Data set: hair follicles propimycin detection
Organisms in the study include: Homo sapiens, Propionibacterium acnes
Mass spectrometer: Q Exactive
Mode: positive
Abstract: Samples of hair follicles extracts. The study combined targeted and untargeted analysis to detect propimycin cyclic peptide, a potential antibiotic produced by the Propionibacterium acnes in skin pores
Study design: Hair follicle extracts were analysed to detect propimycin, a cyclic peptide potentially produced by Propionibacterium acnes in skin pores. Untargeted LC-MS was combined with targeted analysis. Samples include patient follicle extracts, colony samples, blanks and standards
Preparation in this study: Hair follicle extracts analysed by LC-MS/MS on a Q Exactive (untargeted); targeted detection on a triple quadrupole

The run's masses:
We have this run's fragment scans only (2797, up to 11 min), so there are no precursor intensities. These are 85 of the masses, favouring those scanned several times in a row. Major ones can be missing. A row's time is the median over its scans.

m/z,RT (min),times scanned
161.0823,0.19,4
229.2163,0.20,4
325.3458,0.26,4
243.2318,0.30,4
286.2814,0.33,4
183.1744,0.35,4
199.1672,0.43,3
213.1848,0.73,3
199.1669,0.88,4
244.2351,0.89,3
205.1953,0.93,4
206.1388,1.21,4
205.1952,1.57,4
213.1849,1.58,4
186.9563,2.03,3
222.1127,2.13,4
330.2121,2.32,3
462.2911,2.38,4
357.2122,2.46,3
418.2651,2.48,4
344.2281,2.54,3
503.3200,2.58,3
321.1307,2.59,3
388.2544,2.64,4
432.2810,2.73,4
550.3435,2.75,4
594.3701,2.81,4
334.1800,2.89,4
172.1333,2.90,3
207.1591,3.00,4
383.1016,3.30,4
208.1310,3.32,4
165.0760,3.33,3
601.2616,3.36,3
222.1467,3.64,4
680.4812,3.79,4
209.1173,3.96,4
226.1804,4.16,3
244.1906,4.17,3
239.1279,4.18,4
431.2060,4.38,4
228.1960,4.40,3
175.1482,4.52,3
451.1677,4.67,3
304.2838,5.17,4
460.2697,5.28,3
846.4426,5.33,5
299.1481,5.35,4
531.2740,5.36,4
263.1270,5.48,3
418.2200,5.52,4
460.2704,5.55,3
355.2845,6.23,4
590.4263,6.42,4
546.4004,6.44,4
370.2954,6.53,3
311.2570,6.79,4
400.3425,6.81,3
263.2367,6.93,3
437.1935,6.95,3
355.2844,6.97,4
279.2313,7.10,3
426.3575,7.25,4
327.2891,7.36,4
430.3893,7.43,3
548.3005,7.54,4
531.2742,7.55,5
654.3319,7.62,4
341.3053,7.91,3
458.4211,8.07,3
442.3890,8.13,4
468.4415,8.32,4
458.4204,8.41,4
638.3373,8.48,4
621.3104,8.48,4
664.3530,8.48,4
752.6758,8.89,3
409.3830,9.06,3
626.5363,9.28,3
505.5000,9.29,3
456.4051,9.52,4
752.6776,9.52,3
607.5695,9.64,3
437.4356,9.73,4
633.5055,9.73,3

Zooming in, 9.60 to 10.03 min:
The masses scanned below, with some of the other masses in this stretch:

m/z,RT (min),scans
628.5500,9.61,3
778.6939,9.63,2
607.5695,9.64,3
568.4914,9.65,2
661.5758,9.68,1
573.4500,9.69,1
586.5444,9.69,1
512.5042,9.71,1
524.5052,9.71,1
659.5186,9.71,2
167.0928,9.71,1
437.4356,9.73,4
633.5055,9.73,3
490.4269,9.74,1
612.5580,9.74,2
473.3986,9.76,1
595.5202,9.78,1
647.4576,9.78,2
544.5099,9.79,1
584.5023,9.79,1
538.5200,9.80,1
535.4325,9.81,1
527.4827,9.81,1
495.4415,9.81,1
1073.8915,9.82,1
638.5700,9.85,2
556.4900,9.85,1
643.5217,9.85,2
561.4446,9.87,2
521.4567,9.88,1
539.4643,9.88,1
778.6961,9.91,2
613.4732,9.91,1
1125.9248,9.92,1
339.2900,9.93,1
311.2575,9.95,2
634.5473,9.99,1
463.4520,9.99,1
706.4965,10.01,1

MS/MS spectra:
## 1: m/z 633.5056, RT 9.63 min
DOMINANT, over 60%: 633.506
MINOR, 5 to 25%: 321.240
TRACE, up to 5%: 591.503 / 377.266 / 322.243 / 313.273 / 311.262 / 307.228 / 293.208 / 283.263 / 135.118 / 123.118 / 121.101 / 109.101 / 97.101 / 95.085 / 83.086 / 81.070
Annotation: Ion C37H70NaO6+, likely [M+Na]+ of C37H70O6; structure open. This scan alone may not settle the call. Confidence 0.92.
Peak assignments: 633.506: C37H70NaO6+ precursor | 377.266: C21H38NaO4+ | 321.240: C18H34NaO3+ | 313.273: C19H37O3+ | 307.228: C19H31O3+ | 293.208: C16H30NaO3+ | 283.263: C18H35O2+ | 109.101: C8H13+ | 97.101: C7H13+ | 95.085: C7H11+ | 83.086: C6H11+ | 81.070: C6H9+

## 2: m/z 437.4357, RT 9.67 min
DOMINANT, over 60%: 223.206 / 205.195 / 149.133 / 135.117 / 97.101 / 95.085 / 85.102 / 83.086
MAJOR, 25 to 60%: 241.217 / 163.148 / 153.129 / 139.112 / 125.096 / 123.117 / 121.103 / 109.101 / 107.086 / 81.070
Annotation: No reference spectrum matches. Tentative formulas, best first: C29H57O2+, score 0.57. The first would be C29H56O2 as [M+H]+. Under C29H57O2+: fragment formulas: 241.217 C15H29O2+, 223.206 C15H27O+, 205.195 C15H25+, 163.148 C12H19+, 149.133 C11H17+, 139.112 C9H15O+, 125.096 C8H13O+, 109.101 C8H13+, 107.086 C8H11+, 97.101 C7H13+, 95.085 C7H11+, 85.102 C6H13+, 83.086 C6H11+, 81.070 C6H9+.

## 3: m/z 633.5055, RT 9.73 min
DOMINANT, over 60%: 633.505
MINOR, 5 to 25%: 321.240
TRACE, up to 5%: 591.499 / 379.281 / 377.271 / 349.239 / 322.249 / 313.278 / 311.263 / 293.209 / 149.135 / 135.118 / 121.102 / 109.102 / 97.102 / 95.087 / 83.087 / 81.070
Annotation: [M+H]+ of C34H68N2O8; a weak lead is rhizochalin, CC(N)C(O)CCCCCCCC(=O)CCCCCCCCCCCCCCC(OC1OC(CO)C(O)C(O)C1O)C(C)N or something close to it. This scan alone may not settle the call. Confidence 0.53.
Peak assignments: 633.505: C34H69N2O8+ precursor | 379.281: C18H39N2O6+ | 322.249: C20H34O3+• | 321.240: C15H33N2O5+ | 313.278: C22H35N+• | 293.209: C13H29N2O5+ | 81.070: C6H9+

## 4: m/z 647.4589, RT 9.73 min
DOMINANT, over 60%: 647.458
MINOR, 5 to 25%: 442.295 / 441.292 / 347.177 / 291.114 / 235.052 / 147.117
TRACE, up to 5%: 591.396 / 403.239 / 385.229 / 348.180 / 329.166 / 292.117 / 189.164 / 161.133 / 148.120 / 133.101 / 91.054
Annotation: Tentatively Irgafos 168, CC(C)(C)c1ccc(OP(Oc2ccc(C(C)(C)C)cc2C(C)(C)C)Oc2ccc(C(C)(C)C)cc2C(C)(C)C)c(C(C)(C)C)c1 (C42H63O3P, [M+H]+). Confidence 0.60.
Chance of each structure for C42H63O3P [M+H]+: Irgafos 168, CC(C)(C)c1ccc(OP(Oc2ccc(C(C)(C)C)cc2C(C)(C)C)Oc2ccc(C(C)(C)C)cc2C(C)(C)C)c(C(C)(C)C)c1, p=0.60 | tris(3,5-ditert-butylphenyl) phosphite, CC(C)(C)c1cc(OP(Oc2cc(C(C)(C)C)cc(C(C)(C)C)c2)Oc2cc(C(C)(C)C)cc(C(C)(C)C)c2)cc(C(C)(C)C)c1, p=0.04 | something else, p=0.36
Peak assignments: 647.458: C42H64O3P+ precursor | 591.396: C38H56O3P+ (C4H8 lost) | 403.239: C24H36O3P+ | 347.177: C20H28O3P+ | 291.114: C16H20O3P+ | 235.052: C12H12O3P+ | 189.164: C14H21+ | 161.133: C12H17+ | 147.117: C11H15+ | 133.101: C10H13+ | 91.054: C7H7+

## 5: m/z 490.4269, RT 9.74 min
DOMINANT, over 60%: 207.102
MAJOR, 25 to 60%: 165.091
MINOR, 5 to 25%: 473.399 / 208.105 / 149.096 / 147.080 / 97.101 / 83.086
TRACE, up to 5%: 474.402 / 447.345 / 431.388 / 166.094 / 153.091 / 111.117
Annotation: Neutral formula C31H52O3 ([M+NH4]+); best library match alpha-TOCHOPHERYL ACETATE, SMILES CC(=O)Oc1c(C)c(C)c2c(c1C)CCC(C)(CCCC(C)CCCC(C)CCCC(C)C)O2. Chain, branch and double-bond positions are not determined.
Peak assignments: 431.388: C29H51O2+ (C2H5NO lost) | 207.102: C12H15O3+ | 165.091: C10H13O2+ | 153.091: C9H13O2+ | 149.096: C10H13O+ | 147.080: C10H11O+ | 111.117: C8H15+ | 97.101: C7H13+ | 83.086: C6H11+

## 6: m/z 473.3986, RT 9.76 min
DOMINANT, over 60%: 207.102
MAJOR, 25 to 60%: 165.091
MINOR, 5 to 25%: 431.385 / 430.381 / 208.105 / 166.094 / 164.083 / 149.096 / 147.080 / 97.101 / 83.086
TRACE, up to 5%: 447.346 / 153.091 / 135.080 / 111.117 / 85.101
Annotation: Appears at about the same time as scan 5, and the two masses fit one molecule, C31H52O3, as [M+NH4]+ there and [M+H]+ here. C31H52O3, [M+H]+: alpha-TOCHOPHERYL ACETATE or an isomer (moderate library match). CC(=O)Oc1c(C)c(C)c2c(c1C)CCC(C)(CCCC(C)CCCC(C)CCCC(C)C)O2 Chain isomers are possible.
Peak assignments: 207.102: C12H15O3+ | 165.091: C10H13O2+ | 153.091: C9H13O2+ | 149.096: C10H13O+ | 147.080: C10H11O+ | 135.080: C9H11O+ | 111.117: C8H15+ | 97.101: C7H13+ | 85.101: C6H13+ | 83.086: C6H11+

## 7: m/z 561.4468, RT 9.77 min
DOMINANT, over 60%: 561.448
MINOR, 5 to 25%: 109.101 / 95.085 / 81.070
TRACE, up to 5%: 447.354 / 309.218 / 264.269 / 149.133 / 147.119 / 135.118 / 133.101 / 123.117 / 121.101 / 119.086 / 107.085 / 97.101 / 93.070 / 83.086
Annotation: Best ion formula, uncertain: C33H62NaO5+.
Peak assignments: 561.448: C33H62NaO5+ precursor | 149.133: C11H17+ | 133.101: C10H13+ | 119.086: C9H11+ | 109.101: C8H13+ | 107.085: C8H11+ | 97.101: C7H13+ | 95.085: C7H11+ | 93.070: C7H9+ | 83.086: C6H11+ | 81.070: C6H9+

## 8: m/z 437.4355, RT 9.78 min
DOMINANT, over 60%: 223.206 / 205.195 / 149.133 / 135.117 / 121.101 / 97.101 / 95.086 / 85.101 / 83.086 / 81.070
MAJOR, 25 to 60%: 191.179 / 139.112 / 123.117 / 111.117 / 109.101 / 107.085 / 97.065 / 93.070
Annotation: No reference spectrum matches. Tentative formulas, best first: C29H57O2+, score 0.82. Under C29H57O2+: assigned ions: 223.206 C15H27O+, 205.195 C15H25+, 191.179 C14H23+, 149.133 C11H17+, 139.112 C9H15O+, 111.117 C8H15+, 109.101 C8H13+, 107.085 C8H11+, 97.101 C7H13+, 97.065 C6H9O+, 95.086 C7H11+, 93.070 C7H9+, 85.101 C6H13+, 83.086 C6H11+, 81.070 C6H9+.

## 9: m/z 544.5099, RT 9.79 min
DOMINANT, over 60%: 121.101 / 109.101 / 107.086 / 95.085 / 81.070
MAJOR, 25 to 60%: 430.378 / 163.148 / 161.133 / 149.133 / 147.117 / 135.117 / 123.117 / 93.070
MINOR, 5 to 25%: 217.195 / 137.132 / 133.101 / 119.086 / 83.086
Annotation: Ion C36H66NO2+, likely [M+NH4]+ of C36H62O2; structure open. Confidence 0.81.
Peak assignments: 430.378: C29H50O2+• | 217.195: C16H25+ | 163.148: C12H19+ | 161.133: C12H17+ | 149.133: C11H17+ | 147.117: C11H15+ | 137.132: C10H17+ | 133.101: C10H13+ | 119.086: C9H11+ | 109.101: C8H13+ | 107.086: C8H11+ | 95.085: C7H11+ | 93.070: C7H9+ | 83.086: C6H11+ | 81.070: C6H9+

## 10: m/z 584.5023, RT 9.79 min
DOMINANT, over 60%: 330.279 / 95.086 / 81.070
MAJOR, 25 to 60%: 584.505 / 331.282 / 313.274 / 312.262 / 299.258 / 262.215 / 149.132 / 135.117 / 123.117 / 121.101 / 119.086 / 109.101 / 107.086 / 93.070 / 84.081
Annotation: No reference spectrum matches. Tentative formulas, best first: C38H66NO3+, score 0.64. Under C38H66NO3+: fragment formulas: 330.279 C22H36NO+, 313.274 C19H37O3+, 299.258 C18H35O3+, 262.215 C17H28NO+, 149.132 C11H17+, 119.086 C9H11+, 109.101 C8H13+, 107.086 C8H11+, 95.086 C7H11+, 93.070 C7H9+, 84.081 C5H10N+, 81.070 C6H9+.

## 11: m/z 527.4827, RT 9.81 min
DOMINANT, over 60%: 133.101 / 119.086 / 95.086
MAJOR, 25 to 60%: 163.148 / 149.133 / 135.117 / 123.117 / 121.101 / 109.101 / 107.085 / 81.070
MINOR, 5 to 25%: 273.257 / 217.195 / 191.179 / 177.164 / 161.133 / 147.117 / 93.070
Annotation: Comes out with scan 9, and the two masses fit one molecule, C36H62O2, as [M+NH4]+ there and [M+H]+ here. That would make the ion C36H63O2+.
Peak assignments: 273.257: C20H33+ | 217.195: C16H25+ | 191.179: C14H23+ | 177.164: C13H21+ | 163.148: C12H19+ | 161.133: C12H17+ | 149.133: C11H17+ | 147.117: C11H15+ | 133.101: C10H13+ | 119.086: C9H11+ | 109.101: C8H13+ | 107.085: C8H11+ | 95.086: C7H11+ | 93.070: C7H9+ | 81.070: C6H9+

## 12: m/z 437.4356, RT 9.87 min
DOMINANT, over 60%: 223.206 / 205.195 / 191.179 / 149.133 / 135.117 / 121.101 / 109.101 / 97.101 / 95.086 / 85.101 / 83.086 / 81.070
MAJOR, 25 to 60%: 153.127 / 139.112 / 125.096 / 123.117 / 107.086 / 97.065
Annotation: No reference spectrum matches. Tentative formulas, best first: C29H57O2+, score 0.82. Under C29H57O2+: peaks explained: 223.206 C15H27O+, 205.195 C15H25+, 191.179 C14H23+, 153.127 C10H17O+, 149.133 C11H17+, 139.112 C9H15O+, 125.096 C8H13O+, 109.101 C8H13+, 107.086 C8H11+, 97.101 C7H13+, 97.065 C6H9O+, 95.086 C7H11+, 85.101 C6H13+, 83.086 C6H11+, 81.070 C6H9+.

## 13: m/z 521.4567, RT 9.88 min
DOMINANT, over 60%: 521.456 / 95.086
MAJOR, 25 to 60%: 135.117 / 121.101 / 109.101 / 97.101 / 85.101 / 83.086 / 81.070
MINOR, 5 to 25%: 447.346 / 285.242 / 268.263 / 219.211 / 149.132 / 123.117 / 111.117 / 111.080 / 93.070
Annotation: Ion C33H61O4+, likely [M+H-H2O]+ of C33H62O5; structure open. Confidence 0.95.
Peak assignments: 521.456: C33H61O4+ precursor | 285.242: C17H33O3+ | 219.211: C16H27+ | 149.132: C11H17+ | 111.117: C8H15+ | 111.080: C7H11O+ | 109.101: C8H13+ | 97.101: C7H13+ | 95.086: C7H11+ | 93.070: C7H9+ | 85.101: C6H13+ | 83.086: C6H11+ | 81.070: C6H9+

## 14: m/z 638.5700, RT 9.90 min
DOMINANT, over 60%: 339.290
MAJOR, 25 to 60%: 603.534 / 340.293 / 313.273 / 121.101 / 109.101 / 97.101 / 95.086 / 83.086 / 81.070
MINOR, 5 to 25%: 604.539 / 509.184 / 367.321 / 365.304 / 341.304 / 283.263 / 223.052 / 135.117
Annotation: DG 36:2, C39H72O5, [M+NH4]+; diacylglycerol by its class-specific fragments. Sum composition; the individual chains are not resolved.
Peak assignments: 603.534: C39H71O4+ (H2O + NH3 lost) | 367.321: C23H43O3+ | 365.304: C23H41O3+ | 341.304: C21H41O3+ | 339.290: C21H39O3+ | 313.273: C19H37O3+ | 283.263: C18H35O2+ | 109.101: C8H13+ | 97.101: C7H13+ | 95.086: C7H11+ | 83.086: C6H11+ | 81.070: C6H9+

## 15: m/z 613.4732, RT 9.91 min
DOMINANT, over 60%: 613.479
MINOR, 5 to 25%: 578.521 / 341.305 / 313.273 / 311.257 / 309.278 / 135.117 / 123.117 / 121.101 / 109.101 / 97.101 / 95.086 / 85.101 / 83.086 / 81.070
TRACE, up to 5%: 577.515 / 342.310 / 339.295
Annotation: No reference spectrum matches. Formula: undetermined. Low-mass fragments fit 109.101 C8H13+, 97.101 C7H13+, 95.086 C7H11+, 85.101 C6H13+, 83.086 C6H11+, 81.070 C6H9+.

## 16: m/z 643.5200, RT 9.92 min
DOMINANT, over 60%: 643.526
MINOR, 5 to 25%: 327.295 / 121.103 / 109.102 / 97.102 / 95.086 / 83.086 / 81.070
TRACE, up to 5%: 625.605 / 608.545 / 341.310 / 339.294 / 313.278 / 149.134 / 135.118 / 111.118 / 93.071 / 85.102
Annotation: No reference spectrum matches. Formula: undetermined. Low-mass fragments fit 111.118 C8H15+, 95.086 C7H11+, 93.071 C7H9+, 85.102 C6H13+, 83.086 C6H11+, 81.070 C6H9+.

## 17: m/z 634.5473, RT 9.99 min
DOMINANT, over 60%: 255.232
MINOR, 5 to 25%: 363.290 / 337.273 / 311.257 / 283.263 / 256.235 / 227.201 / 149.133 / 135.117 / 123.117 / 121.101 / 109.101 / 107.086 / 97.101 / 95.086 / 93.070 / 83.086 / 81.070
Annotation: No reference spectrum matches. Formula: undetermined. Low-mass fragments fit 149.133 C11H17+, 109.101 C8H13+, 107.086 C8H11+, 97.101 C7H13+, 95.086 C7H11+, 93.070 C7H9+, 83.086 C6H11+, 81.070 C6H9+.

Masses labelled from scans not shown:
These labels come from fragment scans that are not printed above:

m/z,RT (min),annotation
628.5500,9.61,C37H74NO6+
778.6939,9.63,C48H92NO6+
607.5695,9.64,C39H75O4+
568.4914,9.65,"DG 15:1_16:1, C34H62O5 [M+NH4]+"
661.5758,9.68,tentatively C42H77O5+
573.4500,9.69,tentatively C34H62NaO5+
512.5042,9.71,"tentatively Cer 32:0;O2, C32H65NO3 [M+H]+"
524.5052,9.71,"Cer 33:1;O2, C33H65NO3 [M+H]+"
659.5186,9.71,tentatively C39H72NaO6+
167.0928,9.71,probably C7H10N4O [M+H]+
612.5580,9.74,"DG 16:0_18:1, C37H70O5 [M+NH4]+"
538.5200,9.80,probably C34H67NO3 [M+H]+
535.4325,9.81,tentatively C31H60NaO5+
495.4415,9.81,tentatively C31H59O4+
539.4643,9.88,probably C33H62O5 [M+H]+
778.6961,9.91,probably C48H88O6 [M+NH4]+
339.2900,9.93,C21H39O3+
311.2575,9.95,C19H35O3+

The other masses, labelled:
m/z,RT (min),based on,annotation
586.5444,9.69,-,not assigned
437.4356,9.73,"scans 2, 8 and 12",not assigned
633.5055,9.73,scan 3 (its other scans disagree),"tentatively rhizochalin or an isomer, C34H68N2O8 [M+H]+"
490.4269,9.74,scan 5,"putatively alpha-TOCHOPHERYL ACETATE or an isomer, C31H52O3 [M+NH4]+"
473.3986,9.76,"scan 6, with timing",probably [M+H]+ of the molecule that gives 490.4269 (putatively alpha-TOCHOPHERYL ACETATE or an isomer)
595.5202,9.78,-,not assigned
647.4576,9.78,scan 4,"tentatively Irgafos 168, C42H63O3P [M+H]+, usually a lab contaminant"
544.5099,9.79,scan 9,probably C36H62O2 [M+NH4]+
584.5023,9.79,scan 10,not assigned
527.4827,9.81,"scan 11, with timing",probably [M+H]+ of the molecule that gives 544.5099 (C36H62O2)
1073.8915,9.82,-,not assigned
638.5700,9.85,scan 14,"DG 36:2, C39H72O5 [M+NH4]+"
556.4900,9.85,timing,probably [M+NH4]+ of the molecule that gives 539.4643 (C33H62O5)
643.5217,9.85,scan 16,not assigned
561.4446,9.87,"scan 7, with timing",probably [M+Na]+ of the molecule that gives 539.4643 (C33H62O5)
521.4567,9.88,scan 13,probably C33H62O5 [M+H-H2O]+
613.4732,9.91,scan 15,not assigned
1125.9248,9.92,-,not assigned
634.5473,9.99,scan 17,not assigned
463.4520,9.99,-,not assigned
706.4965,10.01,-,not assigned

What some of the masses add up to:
- At 9.74 min, 2 masses probably come from one molecule, putatively alpha-TOCHOPHERYL ACETATE or an isomer (C31H52O3): 490.4269 [M+NH4]+ and 473.3986 [M+H]+.
- At 9.79 min, 2 masses probably come from one molecule, C36H62O2: 544.5099 [M+NH4]+ and 527.4827 [M+H]+.
- At 9.88 min, 3 masses probably come from one molecule, C33H62O5: 539.4643 [M+H]+, 561.4446 [M+Na]+ and 556.4900 [M+NH4]+.